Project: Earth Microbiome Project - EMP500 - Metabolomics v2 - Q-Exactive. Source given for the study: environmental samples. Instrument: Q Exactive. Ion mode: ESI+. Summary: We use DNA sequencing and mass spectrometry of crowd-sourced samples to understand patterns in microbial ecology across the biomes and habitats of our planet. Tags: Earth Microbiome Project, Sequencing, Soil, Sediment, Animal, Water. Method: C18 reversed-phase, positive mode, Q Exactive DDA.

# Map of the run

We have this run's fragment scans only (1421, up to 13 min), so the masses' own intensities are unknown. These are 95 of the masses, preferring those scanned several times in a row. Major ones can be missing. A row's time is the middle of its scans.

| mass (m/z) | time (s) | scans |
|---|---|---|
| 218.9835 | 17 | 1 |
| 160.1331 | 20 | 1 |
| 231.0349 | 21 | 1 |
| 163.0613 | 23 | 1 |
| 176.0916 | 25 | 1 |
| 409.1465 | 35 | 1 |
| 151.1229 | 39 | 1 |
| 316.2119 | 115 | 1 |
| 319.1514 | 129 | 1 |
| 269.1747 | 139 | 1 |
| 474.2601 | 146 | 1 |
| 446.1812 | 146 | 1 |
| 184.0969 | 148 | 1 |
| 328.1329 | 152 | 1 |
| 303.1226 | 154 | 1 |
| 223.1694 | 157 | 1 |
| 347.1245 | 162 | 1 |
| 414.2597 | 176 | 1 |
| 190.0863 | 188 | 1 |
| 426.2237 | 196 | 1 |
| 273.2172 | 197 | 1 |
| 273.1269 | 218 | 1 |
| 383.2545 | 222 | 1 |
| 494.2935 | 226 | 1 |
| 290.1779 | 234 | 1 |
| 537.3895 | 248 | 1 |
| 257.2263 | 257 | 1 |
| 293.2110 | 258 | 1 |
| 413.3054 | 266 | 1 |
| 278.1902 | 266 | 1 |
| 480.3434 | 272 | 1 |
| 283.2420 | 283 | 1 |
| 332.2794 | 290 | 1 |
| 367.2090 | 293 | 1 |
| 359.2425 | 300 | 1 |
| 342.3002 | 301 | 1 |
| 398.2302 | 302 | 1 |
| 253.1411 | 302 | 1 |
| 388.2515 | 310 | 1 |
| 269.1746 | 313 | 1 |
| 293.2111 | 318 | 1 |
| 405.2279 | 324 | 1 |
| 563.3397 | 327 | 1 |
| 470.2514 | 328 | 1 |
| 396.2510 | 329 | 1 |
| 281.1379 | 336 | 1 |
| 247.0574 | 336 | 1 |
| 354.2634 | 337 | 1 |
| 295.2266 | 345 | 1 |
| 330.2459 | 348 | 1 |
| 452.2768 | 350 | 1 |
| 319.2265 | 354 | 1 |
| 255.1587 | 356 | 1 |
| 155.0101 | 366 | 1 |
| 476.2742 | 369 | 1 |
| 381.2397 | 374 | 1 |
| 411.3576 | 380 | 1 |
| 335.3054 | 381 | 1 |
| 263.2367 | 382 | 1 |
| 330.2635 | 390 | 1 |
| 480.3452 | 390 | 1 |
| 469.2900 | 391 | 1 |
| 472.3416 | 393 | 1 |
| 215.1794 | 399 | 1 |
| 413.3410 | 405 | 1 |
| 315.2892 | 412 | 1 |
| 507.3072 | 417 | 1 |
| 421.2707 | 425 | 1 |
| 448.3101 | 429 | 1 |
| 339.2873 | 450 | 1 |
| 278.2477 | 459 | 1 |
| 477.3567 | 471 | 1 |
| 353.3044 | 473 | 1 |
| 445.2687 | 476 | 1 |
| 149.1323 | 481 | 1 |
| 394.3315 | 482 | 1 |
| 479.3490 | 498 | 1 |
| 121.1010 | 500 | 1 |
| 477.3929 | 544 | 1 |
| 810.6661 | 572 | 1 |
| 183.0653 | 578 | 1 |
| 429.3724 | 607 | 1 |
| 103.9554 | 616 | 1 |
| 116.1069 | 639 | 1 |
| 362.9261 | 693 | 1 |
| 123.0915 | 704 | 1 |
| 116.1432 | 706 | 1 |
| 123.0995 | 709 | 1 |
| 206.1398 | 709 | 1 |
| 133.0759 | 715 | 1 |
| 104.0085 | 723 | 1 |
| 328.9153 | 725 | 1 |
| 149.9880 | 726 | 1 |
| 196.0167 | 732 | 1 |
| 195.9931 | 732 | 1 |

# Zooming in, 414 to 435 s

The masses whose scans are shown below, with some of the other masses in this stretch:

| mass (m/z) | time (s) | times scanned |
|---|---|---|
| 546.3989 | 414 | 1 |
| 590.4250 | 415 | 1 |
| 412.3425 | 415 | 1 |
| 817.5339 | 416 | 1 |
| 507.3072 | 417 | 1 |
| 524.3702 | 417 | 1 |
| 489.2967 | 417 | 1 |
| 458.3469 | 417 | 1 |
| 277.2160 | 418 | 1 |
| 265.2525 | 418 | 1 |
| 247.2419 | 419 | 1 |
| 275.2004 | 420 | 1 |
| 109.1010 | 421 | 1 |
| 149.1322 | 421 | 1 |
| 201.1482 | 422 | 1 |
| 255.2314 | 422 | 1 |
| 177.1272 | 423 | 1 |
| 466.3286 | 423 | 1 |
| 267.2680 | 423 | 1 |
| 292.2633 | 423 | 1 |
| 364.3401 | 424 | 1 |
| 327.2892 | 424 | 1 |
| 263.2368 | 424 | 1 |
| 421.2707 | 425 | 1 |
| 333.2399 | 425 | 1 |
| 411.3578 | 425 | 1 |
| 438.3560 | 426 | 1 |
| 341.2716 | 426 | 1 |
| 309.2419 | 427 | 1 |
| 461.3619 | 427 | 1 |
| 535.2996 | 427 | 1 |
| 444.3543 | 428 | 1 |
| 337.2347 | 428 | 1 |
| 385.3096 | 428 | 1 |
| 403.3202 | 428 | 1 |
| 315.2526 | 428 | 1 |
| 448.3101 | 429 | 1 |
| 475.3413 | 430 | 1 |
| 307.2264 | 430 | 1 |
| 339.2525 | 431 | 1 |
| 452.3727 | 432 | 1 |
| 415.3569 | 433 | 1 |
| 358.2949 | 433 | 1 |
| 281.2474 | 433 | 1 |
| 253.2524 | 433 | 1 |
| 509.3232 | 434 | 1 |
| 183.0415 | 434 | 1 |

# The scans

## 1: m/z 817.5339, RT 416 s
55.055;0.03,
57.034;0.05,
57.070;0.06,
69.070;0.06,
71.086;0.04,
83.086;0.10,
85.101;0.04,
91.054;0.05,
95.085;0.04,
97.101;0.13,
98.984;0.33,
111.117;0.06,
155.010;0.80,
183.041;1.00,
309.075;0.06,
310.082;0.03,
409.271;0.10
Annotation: Ion formula probably C40H83O12P2+. Another ion of the same compound would help confirm this.
Annotated peaks:
409.271 C20H42O6P+
183.041 C5H12O5P+
155.010 C3H8O5P+
111.117 C8H15+
98.984 H4O4P+
97.101 C7H13+
91.054 C7H7+
83.086 C6H11+
69.070 C5H9+
57.070 C4H9+
57.034 C3H5O+

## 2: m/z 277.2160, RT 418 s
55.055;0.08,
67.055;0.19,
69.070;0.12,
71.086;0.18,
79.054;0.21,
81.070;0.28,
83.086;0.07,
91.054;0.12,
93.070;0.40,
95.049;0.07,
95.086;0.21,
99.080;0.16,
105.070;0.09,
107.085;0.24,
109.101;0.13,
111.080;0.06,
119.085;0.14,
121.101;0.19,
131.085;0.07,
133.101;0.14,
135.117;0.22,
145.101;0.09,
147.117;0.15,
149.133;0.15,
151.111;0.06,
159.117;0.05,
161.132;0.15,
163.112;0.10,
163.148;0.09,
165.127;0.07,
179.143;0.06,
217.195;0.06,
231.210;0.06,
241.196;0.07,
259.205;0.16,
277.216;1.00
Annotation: The ion is C18H29O2+.
Annotated peaks:
277.216 C18H29O2+ precursor
259.205 C18H27O+ (H2O lost)
241.196 C18H25+ (2 H2O lost)
231.210 C17H27+ (CH2O2 lost)
217.195 C16H25+ (C2H4O2 lost)
179.143 C12H19O+ (C6H10O lost)
165.127 C11H17O+ (C7H12O lost)
163.148 C12H19+ (C6H10O2 lost)
163.112 C11H15O+ (C7H14O lost)
161.132 C12H17+ (C6H12O2 lost)
159.117 C12H15+ (C6H14O2 lost)
151.111 C10H15O+ (C8H14O lost)
149.133 C11H17+ (C7H12O2 lost)
147.117 C11H15+ (C7H14O2 lost)
145.101 C11H13+ (C7H16O2 lost)
135.117 C10H15+ (C8H14O2 lost)
133.101 C10H13+ (C8H16O2 lost)
131.085 C10H11+ (C8H18O2 lost)
121.101 C9H13+ (C9H16O2 lost)
119.085 C9H11+ (C9H18O2 lost)
111.080 C7H11O+ (C11H18O lost)
109.101 C8H13+ (C10H16O2 lost)
107.085 C8H11+ (C10H18O2 lost)
105.070 C8H9+ (C10H20O2 lost)
99.080 C6H11O+ (C12H18O lost)
95.086 C7H11+ (C11H18O2 lost)
95.049 C6H7O+ (C12H22O lost)
93.070 C7H9+ (C11H20O2 lost)
91.054 C7H7+ (C11H22O2 lost)
83.086 C6H11+ (C12H18O2 lost)
81.070 C6H9+ (C12H20O2 lost)
79.054 C6H7+ (C12H22O2 lost)
71.086 C5H11+
69.070 C5H9+
67.055 C5H7+
55.055 C4H7+

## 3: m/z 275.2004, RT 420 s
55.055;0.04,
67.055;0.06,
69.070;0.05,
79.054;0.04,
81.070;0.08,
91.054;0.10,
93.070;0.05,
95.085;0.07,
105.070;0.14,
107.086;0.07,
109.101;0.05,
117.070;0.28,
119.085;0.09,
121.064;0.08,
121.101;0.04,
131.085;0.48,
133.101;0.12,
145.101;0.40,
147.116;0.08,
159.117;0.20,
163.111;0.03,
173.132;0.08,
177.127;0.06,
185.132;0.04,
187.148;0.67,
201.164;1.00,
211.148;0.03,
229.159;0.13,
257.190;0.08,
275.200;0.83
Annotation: The ion is C18H27O2+.
Annotated peaks:
275.200 C18H27O2+ precursor
257.190 C18H25O+ (H2O lost)
229.159 C16H21O+ (C2H6O lost)
201.164 C15H21+ (C3H6O2 lost)
187.148 C14H19+ (C4H8O2 lost)
177.127 C12H17O+ (C6H10O lost)
173.132 C13H17+ (C5H10O2 lost)
159.117 C12H15+ (C6H12O2 lost)
147.116 C11H15+ (C7H12O2 lost)
145.101 C11H13+ (C7H14O2 lost)
133.101 C10H13+ (C8H14O2 lost)
131.085 C10H11+ (C8H16O2 lost)
121.101 C9H13+ (C9H14O2 lost)
121.064 C8H9O+ (C10H18O lost)
119.085 C9H11+ (C9H16O2 lost)
117.070 C9H9+ (C9H18O2 lost)
109.101 C8H13+ (C10H14O2 lost)
107.086 C8H11+ (C10H16O2 lost)
105.070 C8H9+ (C10H18O2 lost)
95.085 C7H11+ (C11H16O2 lost)
93.070 C7H9+ (C11H18O2 lost)
91.054 C7H7+ (C11H20O2 lost)
81.070 C6H9+ (C12H18O2 lost)
69.070 C5H9+
67.055 C5H7+
55.055 C4H7+

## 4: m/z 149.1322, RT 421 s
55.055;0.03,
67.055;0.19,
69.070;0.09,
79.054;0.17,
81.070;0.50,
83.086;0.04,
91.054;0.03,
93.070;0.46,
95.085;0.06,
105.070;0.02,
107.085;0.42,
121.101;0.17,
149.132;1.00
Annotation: The ion is C11H17+.
Annotated peaks:
149.132 C11H17+ precursor
121.101 C9H13+ (C2H4 lost)
107.085 C8H11+ (C3H6 lost)
95.085 C7H11+ (C4H6 lost)
93.070 C7H9+ (C4H8 lost)
91.054 C7H7+ (C4H10 lost)
83.086 C6H11+ (C5H6 lost)
81.070 C6H9+ (C5H8 lost)
79.054 C6H7+ (C5H10 lost)
69.070 C5H9+ (C6H8 lost)
67.055 C5H7+ (C6H10 lost)
55.055 C4H7+ (C7H10 lost)

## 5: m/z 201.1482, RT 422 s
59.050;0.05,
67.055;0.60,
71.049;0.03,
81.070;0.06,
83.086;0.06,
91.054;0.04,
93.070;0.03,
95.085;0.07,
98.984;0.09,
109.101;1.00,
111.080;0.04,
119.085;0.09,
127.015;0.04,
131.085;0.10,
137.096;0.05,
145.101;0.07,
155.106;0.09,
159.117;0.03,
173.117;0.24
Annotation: Likely formula C11H20O3 ([M+H]+, ion C11H21O3+).
Annotated peaks:
173.117 C9H17O3+ (C2H4 lost)
155.106 C9H15O2+ (C2H6O lost)
137.096 C9H13O+
131.085 C10H11+
119.085 C9H11+
111.080 C7H11O+ (C4H10O2 lost)
109.101 C8H13+ (C3H8O3 lost)
95.085 C7H11+ (C4H10O3 lost)
83.086 C6H11+ (C5H10O3 lost)
81.070 C6H9+ (C5H12O3 lost)
67.055 C5H7+ (C6H14O3 lost)
59.050 C3H7O+ (C8H14O2 lost)
Candidates for C11H20O3 [M+H]+, with the chance of each:
10% Ethyl 9-oxononanoate, CCOC(=O)CCCCCCCC=O
90% something else

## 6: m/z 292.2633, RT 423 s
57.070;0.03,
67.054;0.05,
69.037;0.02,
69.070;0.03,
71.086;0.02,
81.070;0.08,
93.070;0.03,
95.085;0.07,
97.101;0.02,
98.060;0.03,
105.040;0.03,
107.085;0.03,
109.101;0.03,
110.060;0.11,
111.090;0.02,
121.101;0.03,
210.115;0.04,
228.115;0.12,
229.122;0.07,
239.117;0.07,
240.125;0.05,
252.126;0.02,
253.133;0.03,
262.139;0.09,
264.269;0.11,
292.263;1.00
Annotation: Ion formula probably C19H34NO+.
Annotated peaks:
292.263 C19H34NO+ precursor
264.269 C18H34N+ (CO lost)
121.101 C9H13+ (C10H21NO lost)
110.060 C6H8NO+ (C13H26 lost)
109.101 C8H13+ (C11H21NO lost)
107.085 C8H11+ (C11H23NO lost)
98.060 C5H8NO+ (C14H26 lost)
97.101 C7H13+ (C12H21NO lost)
95.085 C7H11+ (C12H23NO lost)
93.070 C7H9+ (C12H25NO lost)
81.070 C6H9+
71.086 C5H11+
69.070 C5H9+
67.054 C5H7+
57.070 C4H9+
Candidates for C19H33NO [M+H]+, with the chance of each:
22% Mycalazal 14, CCCCCCCCCCCCCCc1ccc(C=O)[nH]1
3% 11-but-3-enyl-2-pent-4-enyl-1-azaspiro[5.5]undecan-10-ol, C=CCCCC1CCCC2(CCCC(O)C2CCC=C)N1
75% something else

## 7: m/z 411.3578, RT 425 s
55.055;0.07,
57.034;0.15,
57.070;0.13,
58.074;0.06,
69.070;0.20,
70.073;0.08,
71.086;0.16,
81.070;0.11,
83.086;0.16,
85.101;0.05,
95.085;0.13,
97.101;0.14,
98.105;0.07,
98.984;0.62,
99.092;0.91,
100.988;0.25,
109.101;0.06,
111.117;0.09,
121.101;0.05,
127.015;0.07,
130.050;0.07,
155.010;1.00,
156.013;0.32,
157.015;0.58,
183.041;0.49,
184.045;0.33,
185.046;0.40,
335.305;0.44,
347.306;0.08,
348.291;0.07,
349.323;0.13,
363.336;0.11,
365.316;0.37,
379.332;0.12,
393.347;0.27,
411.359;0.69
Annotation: Ion formula probably C24H47N2O3+. This scan alone may not settle the call.

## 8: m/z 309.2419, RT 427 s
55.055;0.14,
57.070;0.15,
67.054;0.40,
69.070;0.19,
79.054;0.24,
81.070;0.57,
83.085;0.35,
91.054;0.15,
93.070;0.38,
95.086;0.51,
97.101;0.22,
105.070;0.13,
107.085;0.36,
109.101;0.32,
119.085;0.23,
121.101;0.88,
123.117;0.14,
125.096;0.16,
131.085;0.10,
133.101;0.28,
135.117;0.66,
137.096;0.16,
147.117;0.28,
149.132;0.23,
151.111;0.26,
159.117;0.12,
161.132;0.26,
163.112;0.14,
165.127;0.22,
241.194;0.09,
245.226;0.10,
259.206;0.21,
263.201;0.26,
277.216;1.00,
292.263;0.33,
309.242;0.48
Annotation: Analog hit: FA 18:1;O methyl ester | [M+H-H2O]+ | delta +13.9793 | +O -H2. That gives C19H33O3+. Suggests CH2 oxidized to a carbonyl. The link is tentative.
Annotated peaks:
309.242 C19H33O3+ precursor
277.216 C18H29O2+ (CH4O lost)
259.206 C18H27O+
245.226 C18H29+ (CH2O2 + H2O lost)
165.127 C11H17O+ (C8H16O2 lost)
163.112 C11H15O+ (C8H18O2 lost)
161.132 C12H17+ (C7H16O3 lost)
151.111 C10H15O+ (C9H18O2 lost)
149.132 C11H17+ (C8H16O3 lost)
147.117 C11H15+ (C8H18O3 lost)
137.096 C9H13O+ (C10H20O2 lost)
135.117 C10H15+ (C9H18O3 lost)
133.101 C10H13+ (C9H20O3 lost)
125.096 C8H13O+ (C11H20O2 lost)
123.117 C9H15+ (C10H18O3 lost)
121.101 C9H13+ (C10H20O3 lost)
119.085 C9H11+ (C10H22O3 lost)
109.101 C8H13+
107.085 C8H11+
105.070 C8H9+
97.101 C7H13+
95.086 C7H11+
93.070 C7H9+
91.054 C7H7+
83.085 C6H11+
81.070 C6H9+
79.054 C6H7+
69.070 C5H9+
67.054 C5H7+
57.070 C4H9+
55.055 C4H7+

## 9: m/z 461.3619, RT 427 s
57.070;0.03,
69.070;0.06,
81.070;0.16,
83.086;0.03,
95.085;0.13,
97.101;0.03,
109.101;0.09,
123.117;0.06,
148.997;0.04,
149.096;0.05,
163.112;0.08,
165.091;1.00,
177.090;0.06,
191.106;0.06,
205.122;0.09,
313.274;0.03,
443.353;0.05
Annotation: The ion is C29H49O4+.
Annotated peaks:
443.353 C29H47O3+ (H2O lost)
205.122 C13H17O2+
191.106 C12H15O2+
177.090 C11H13O2+
165.091 C10H13O2+
163.112 C11H15O+
149.096 C10H13O+
123.117 C9H15+
109.101 C8H13+
95.085 C7H11+
81.070 C6H9+
69.070 C5H9+

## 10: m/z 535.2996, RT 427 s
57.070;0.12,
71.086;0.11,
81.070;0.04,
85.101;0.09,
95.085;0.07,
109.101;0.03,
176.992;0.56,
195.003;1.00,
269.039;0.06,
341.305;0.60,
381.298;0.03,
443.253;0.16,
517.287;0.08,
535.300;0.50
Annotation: Lipid LPG 18:0 (C24H49O9P, [M+Na]+); chains and positions are not fixed.
Annotated peaks:
535.300 C24H49NaO9P+ precursor
443.253 C21H41NaO6P+ (C3H8O3 lost)
341.305 C21H41O3+ (C3H8NaO6P lost)
269.039 C6H15NaO8P+
195.003 C3H9NaO6P+
176.992 C3H7NaO5P+
95.085 C7H11+
85.101 C6H13+
71.086 C5H11+
57.070 C4H9+

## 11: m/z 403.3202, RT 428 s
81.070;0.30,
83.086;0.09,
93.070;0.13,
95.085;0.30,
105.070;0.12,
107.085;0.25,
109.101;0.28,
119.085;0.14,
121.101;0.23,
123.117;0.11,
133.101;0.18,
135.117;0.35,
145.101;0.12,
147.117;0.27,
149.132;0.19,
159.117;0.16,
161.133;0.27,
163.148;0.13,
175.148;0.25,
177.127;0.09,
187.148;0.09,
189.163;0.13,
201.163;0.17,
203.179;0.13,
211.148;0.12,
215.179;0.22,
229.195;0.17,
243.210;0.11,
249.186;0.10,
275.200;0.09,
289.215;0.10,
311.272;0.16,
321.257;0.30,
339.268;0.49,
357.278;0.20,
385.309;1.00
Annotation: The ion is C26H43O3+.
Annotated peaks:
385.309 C26H41O2+ (H2O lost)
357.278 C24H37O2+ (C2H6O lost)
339.268 C24H35O+
321.257 C24H33+
311.272 C23H35+ (C3H8O3 lost)
275.200 C18H27O2+ (C8H16O lost)
249.186 C16H25O2+ (C10H18O lost)
243.210 C18H27+ (C8H16O3 lost)
229.195 C17H25+ (C9H18O3 lost)
215.179 C16H23+ (C10H20O3 lost)
211.148 C16H19+
203.179 C15H23+
201.163 C15H21+
189.163 C14H21+
187.148 C14H19+
177.127 C12H17O+
175.148 C13H19+
163.148 C12H19+
161.133 C12H17+
159.117 C12H15+
149.132 C11H17+
147.117 C11H15+
145.101 C11H13+
135.117 C10H15+
133.101 C10H13+
123.117 C9H15+
121.101 C9H13+
119.085 C9H11+
109.101 C8H13+
107.085 C8H11+
105.070 C8H9+
95.085 C7H11+
93.070 C7H9+
83.086 C6H11+
81.070 C6H9+

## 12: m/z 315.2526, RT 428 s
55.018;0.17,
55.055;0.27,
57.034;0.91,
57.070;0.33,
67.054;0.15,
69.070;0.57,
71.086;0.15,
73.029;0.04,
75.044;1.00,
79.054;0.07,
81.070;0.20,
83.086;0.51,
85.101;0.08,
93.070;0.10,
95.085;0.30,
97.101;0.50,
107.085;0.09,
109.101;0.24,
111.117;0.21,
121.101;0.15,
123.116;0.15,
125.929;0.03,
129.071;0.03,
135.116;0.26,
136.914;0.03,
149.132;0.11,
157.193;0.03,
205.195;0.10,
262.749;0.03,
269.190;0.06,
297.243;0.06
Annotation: The ion is C18H35O4+.
Annotated peaks:
297.243 C18H33O3+ (H2O lost)
205.195 C15H25+
149.132 C11H17+
135.116 C10H15+
123.116 C9H15+ (C9H20O4 lost)
121.101 C9H13+
111.117 C8H15+
109.101 C8H13+
107.085 C8H11+
97.101 C7H13+
95.085 C7H11+
93.070 C7H9+
85.101 C6H13+
83.086 C6H11+
81.070 C6H9+
79.054 C6H7+
75.044 C3H7O2+
73.029 C3H5O2+
71.086 C5H11+
69.070 C5H9+
67.054 C5H7+
57.070 C4H9+
57.034 C3H5O+
55.055 C4H7+
55.018 C3H3O+

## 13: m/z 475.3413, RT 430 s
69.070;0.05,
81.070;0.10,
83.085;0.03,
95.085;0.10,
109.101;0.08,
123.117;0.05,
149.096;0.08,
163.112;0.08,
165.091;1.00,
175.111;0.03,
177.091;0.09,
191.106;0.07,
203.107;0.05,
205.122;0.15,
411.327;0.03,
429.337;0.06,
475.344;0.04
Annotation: The ion is C29H47O5+.
Annotated peaks:
475.344 C29H47O5+ precursor
429.337 C28H45O3+ (CH2O2 lost)
205.122 C13H17O2+
203.107 C13H15O2+
191.106 C12H15O2+
177.091 C11H13O2+
165.091 C10H13O2+
163.112 C11H15O+
149.096 C10H13O+
123.117 C9H15+
109.101 C8H13+
95.085 C7H11+
81.070 C6H9+
69.070 C5H9+

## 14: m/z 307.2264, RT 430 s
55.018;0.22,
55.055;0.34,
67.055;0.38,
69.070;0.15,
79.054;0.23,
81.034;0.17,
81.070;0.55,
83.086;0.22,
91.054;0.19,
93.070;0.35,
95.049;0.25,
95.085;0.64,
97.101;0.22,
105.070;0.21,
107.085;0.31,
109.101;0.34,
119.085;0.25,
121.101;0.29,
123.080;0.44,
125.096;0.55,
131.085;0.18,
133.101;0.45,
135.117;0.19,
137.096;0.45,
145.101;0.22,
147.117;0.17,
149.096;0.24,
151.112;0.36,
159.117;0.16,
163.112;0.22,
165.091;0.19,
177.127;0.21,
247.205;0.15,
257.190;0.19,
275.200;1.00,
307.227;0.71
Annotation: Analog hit: FA 18:2;O3 | [M+H-2H2O]+ | delta +14.0157 | +CH2. That gives C19H31O3+. Probably one more CH2 (methylated form or homolog); the site is not known. The formula is firmer than the structure.
Annotated peaks:
307.227 C19H31O3+ precursor
275.200 C18H27O2+ (CH4O lost)
257.190 C18H25O+
247.205 C17H27O+ (C2H4O2 lost)
177.127 C12H17O+ (C7H14O2 lost)
163.112 C11H15O+ (C8H16O2 lost)
159.117 C12H15+ (C7H16O3 lost)
151.112 C10H15O+ (C9H16O2 lost)
149.096 C10H13O+ (C9H18O2 lost)
147.117 C11H15+ (C8H16O3 lost)
145.101 C11H13+ (C8H18O3 lost)
137.096 C9H13O+ (C10H18O2 lost)
135.117 C10H15+ (C9H16O3 lost)
133.101 C10H13+ (C9H18O3 lost)
131.085 C10H11+ (C9H20O3 lost)
125.096 C8H13O+ (C11H18O2 lost)
123.080 C8H11O+ (C11H20O2 lost)
121.101 C9H13+ (C10H18O3 lost)
119.085 C9H11+ (C10H20O3 lost)
109.101 C8H13+ (C11H18O3 lost)
107.085 C8H11+
105.070 C8H9+
97.101 C7H13+
95.085 C7H11+
95.049 C6H7O+
93.070 C7H9+
91.054 C7H7+
83.086 C6H11+
81.070 C6H9+
79.054 C6H7+
69.070 C5H9+
67.055 C5H7+
55.055 C4H7+
55.018 C3H3O+

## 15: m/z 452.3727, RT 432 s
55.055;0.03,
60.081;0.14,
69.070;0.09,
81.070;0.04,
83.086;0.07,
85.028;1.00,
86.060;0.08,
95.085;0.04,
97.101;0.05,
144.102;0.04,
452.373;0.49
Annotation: The ion is C27H50NO4+.
Annotated peaks:
452.373 C27H50NO4+ precursor
144.102 C7H14NO2+
97.101 C7H13+
86.060 C4H8NO+
85.028 C4H5O2+
83.086 C6H11+
81.070 C6H9+
69.070 C5H9+
60.081 C3H10N+

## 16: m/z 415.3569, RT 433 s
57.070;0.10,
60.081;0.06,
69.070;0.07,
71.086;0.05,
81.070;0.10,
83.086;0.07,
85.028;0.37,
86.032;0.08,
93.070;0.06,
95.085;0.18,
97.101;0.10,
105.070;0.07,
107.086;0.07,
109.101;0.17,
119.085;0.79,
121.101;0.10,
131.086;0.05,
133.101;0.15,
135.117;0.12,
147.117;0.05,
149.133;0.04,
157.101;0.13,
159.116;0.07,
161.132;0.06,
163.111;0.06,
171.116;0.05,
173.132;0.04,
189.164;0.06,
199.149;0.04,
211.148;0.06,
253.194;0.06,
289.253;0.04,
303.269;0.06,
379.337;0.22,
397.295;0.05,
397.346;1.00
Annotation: Likely formula C28H46O2 ([M+H]+, ion C28H47O2+).
Annotated peaks:
397.346 C28H45O+ (H2O lost)
379.337 C28H43+ (2 H2O lost)
303.269 C21H35O+ (C7H12O lost)
289.253 C20H33O+ (C8H14O lost)
211.148 C16H19+
199.149 C15H19+
189.164 C14H21+
173.132 C13H17+
171.116 C13H15+
161.132 C12H17+
159.116 C12H15+
157.101 C12H13+
149.133 C11H17+
147.117 C11H15+
135.117 C10H15+
133.101 C10H13+
131.086 C10H11+
121.101 C9H13+
119.085 C9H11+
109.101 C8H13+
107.086 C8H11+
105.070 C8H9+
97.101 C7H13+
95.085 C7H11+
93.070 C7H9+
85.028 C4H5O2+
83.086 C6H11+
81.070 C6H9+
71.086 C5H11+
69.070 C5H9+
57.070 C4H9+

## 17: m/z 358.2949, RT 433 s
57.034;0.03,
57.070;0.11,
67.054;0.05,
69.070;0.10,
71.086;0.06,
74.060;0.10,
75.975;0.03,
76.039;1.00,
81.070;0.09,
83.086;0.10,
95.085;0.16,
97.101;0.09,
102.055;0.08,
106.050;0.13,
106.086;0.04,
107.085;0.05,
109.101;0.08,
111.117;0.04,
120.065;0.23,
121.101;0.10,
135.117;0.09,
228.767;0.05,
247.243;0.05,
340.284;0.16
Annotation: The ion is C20H40NO4+.
Annotated peaks:
340.284 C20H38NO3+ (H2O lost)
135.117 C10H15+
121.101 C9H13+
120.065 C4H10NO3+
109.101 C8H13+
107.085 C8H11+
106.086 C4H12NO2+
106.050 C3H8NO3+
102.055 C4H8NO2+
97.101 C7H13+
95.085 C7H11+
83.086 C6H11+
81.070 C6H9+
76.039 C2H6NO2+
74.060 C3H8NO+
71.086 C5H11+
69.070 C5H9+
67.054 C5H7+
57.070 C4H9+

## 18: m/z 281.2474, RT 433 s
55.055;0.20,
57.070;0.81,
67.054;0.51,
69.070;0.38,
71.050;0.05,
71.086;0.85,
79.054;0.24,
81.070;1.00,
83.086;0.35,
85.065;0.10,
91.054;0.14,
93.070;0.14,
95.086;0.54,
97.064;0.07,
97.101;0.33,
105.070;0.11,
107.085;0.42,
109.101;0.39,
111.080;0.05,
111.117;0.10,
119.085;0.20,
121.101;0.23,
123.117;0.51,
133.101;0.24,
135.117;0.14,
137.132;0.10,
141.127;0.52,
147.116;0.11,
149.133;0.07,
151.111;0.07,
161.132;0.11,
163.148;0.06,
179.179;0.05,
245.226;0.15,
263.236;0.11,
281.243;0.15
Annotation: The ion is C18H33O2+. Class: Fatty Acyls.
Annotated peaks:
263.236 C18H31O+ (H2O lost)
245.226 C18H29+ (2 H2O lost)
179.179 C13H23+ (C5H10O2 lost)
163.148 C12H19+ (C6H14O2 lost)
151.111 C10H15O+ (C8H18O lost)
149.133 C11H17+ (C7H16O2 lost)
147.116 C11H15+
141.127 C9H17O+ (C9H16O lost)
137.132 C10H17+ (C8H16O2 lost)
135.117 C10H15+ (C8H18O2 lost)
133.101 C10H13+
123.117 C9H15+ (C9H18O2 lost)
121.101 C9H13+ (C9H20O2 lost)
119.085 C9H11+
111.117 C8H15+ (C10H18O2 lost)
111.080 C7H11O+ (C11H22O lost)
109.101 C8H13+ (C10H20O2 lost)
107.085 C8H11+ (C10H22O2 lost)
105.070 C8H9+
97.101 C7H13+ (C11H20O2 lost)
97.064 C6H9O+ (C12H24O lost)
95.086 C7H11+ (C11H22O2 lost)
93.070 C7H9+ (C11H24O2 lost)
91.054 C7H7+
85.065 C5H9O+ (C13H24O lost)
83.086 C6H11+ (C12H22O2 lost)
81.070 C6H9+
79.054 C6H7+
71.086 C5H11+
71.050 C4H7O+
69.070 C5H9+
67.054 C5H7+
57.070 C4H9+
55.055 C4H7+

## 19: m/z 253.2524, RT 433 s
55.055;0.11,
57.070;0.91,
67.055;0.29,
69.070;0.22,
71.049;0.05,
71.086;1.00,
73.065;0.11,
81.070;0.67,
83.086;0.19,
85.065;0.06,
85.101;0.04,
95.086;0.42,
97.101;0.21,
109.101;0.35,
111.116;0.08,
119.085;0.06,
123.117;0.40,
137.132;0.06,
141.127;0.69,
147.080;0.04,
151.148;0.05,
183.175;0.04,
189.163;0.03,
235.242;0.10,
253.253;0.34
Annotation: The ion is C17H33O+.
Annotated peaks:
253.253 C17H33O+ precursor
235.242 C17H31+ (H2O lost)
151.148 C11H19+ (C6H14O lost)
141.127 C9H17O+ (C8H16 lost)
137.132 C10H17+ (C7H16O lost)
123.117 C9H15+ (C8H18O lost)
111.116 C8H15+ (C9H18O lost)
109.101 C8H13+ (C9H20O lost)
97.101 C7H13+ (C10H20O lost)
95.086 C7H11+ (C10H22O lost)
85.065 C5H9O+ (C12H24 lost)
83.086 C6H11+ (C11H22O lost)
81.070 C6H9+ (C11H24O lost)
73.065 C4H9O+ (C13H24 lost)
71.086 C5H11+ (C12H22O lost)
71.049 C4H7O+ (C13H26 lost)
69.070 C5H9+ (C12H24O lost)
67.055 C5H7+ (C12H26O lost)
57.070 C4H9+ (C13H24O lost)
55.055 C4H7+ (C13H26O lost)

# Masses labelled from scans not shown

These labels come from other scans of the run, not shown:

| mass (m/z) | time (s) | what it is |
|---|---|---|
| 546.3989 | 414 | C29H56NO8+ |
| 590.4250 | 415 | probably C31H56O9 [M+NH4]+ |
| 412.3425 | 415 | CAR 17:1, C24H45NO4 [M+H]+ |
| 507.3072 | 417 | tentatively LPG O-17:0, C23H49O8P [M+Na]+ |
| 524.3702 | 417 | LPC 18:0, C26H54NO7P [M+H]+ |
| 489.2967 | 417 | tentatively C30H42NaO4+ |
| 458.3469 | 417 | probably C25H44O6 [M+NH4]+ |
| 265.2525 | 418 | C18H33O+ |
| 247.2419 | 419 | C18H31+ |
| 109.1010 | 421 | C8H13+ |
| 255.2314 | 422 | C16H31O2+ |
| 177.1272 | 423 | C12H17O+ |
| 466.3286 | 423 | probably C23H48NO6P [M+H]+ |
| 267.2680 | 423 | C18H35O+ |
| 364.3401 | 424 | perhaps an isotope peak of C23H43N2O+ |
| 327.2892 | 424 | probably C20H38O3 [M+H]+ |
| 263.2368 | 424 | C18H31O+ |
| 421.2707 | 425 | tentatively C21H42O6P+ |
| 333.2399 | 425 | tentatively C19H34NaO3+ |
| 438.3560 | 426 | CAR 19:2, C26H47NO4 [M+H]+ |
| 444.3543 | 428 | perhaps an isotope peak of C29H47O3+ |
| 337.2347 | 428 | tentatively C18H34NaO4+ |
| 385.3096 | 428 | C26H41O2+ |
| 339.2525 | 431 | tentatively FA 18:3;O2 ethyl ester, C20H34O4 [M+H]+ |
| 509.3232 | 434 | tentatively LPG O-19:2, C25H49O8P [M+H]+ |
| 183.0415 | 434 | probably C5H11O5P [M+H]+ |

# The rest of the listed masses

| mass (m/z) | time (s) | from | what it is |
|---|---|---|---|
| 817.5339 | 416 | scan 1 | tentatively C40H83O12P2+ |
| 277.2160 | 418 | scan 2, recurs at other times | C18H29O2+ (perhaps background, or a peak's tail) |
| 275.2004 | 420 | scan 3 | C18H27O2+ |
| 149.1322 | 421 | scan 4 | C11H17+ |
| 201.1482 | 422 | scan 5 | probably C11H20O3 [M+H]+ |
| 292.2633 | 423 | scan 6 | tentatively C19H34NO+ |
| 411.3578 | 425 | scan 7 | tentatively C24H47N2O3+ |
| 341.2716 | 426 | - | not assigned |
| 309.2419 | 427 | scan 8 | C19H33O3+ |
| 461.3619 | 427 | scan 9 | C29H49O4+ |
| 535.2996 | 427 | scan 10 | LPG 18:0, C24H49O9P [M+Na]+ |
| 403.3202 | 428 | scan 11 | C26H43O3+ |
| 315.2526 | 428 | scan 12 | C18H35O4+ |
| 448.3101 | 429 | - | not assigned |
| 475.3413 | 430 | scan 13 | C29H47O5+ |
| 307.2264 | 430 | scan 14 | C19H31O3+ |
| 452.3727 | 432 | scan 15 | C27H50NO4+ |
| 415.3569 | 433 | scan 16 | probably C28H46O2 [M+H]+ |
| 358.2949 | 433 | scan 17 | C20H40NO4+ |
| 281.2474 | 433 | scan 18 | C18H33O2+ |
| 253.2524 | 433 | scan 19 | C17H33O+ |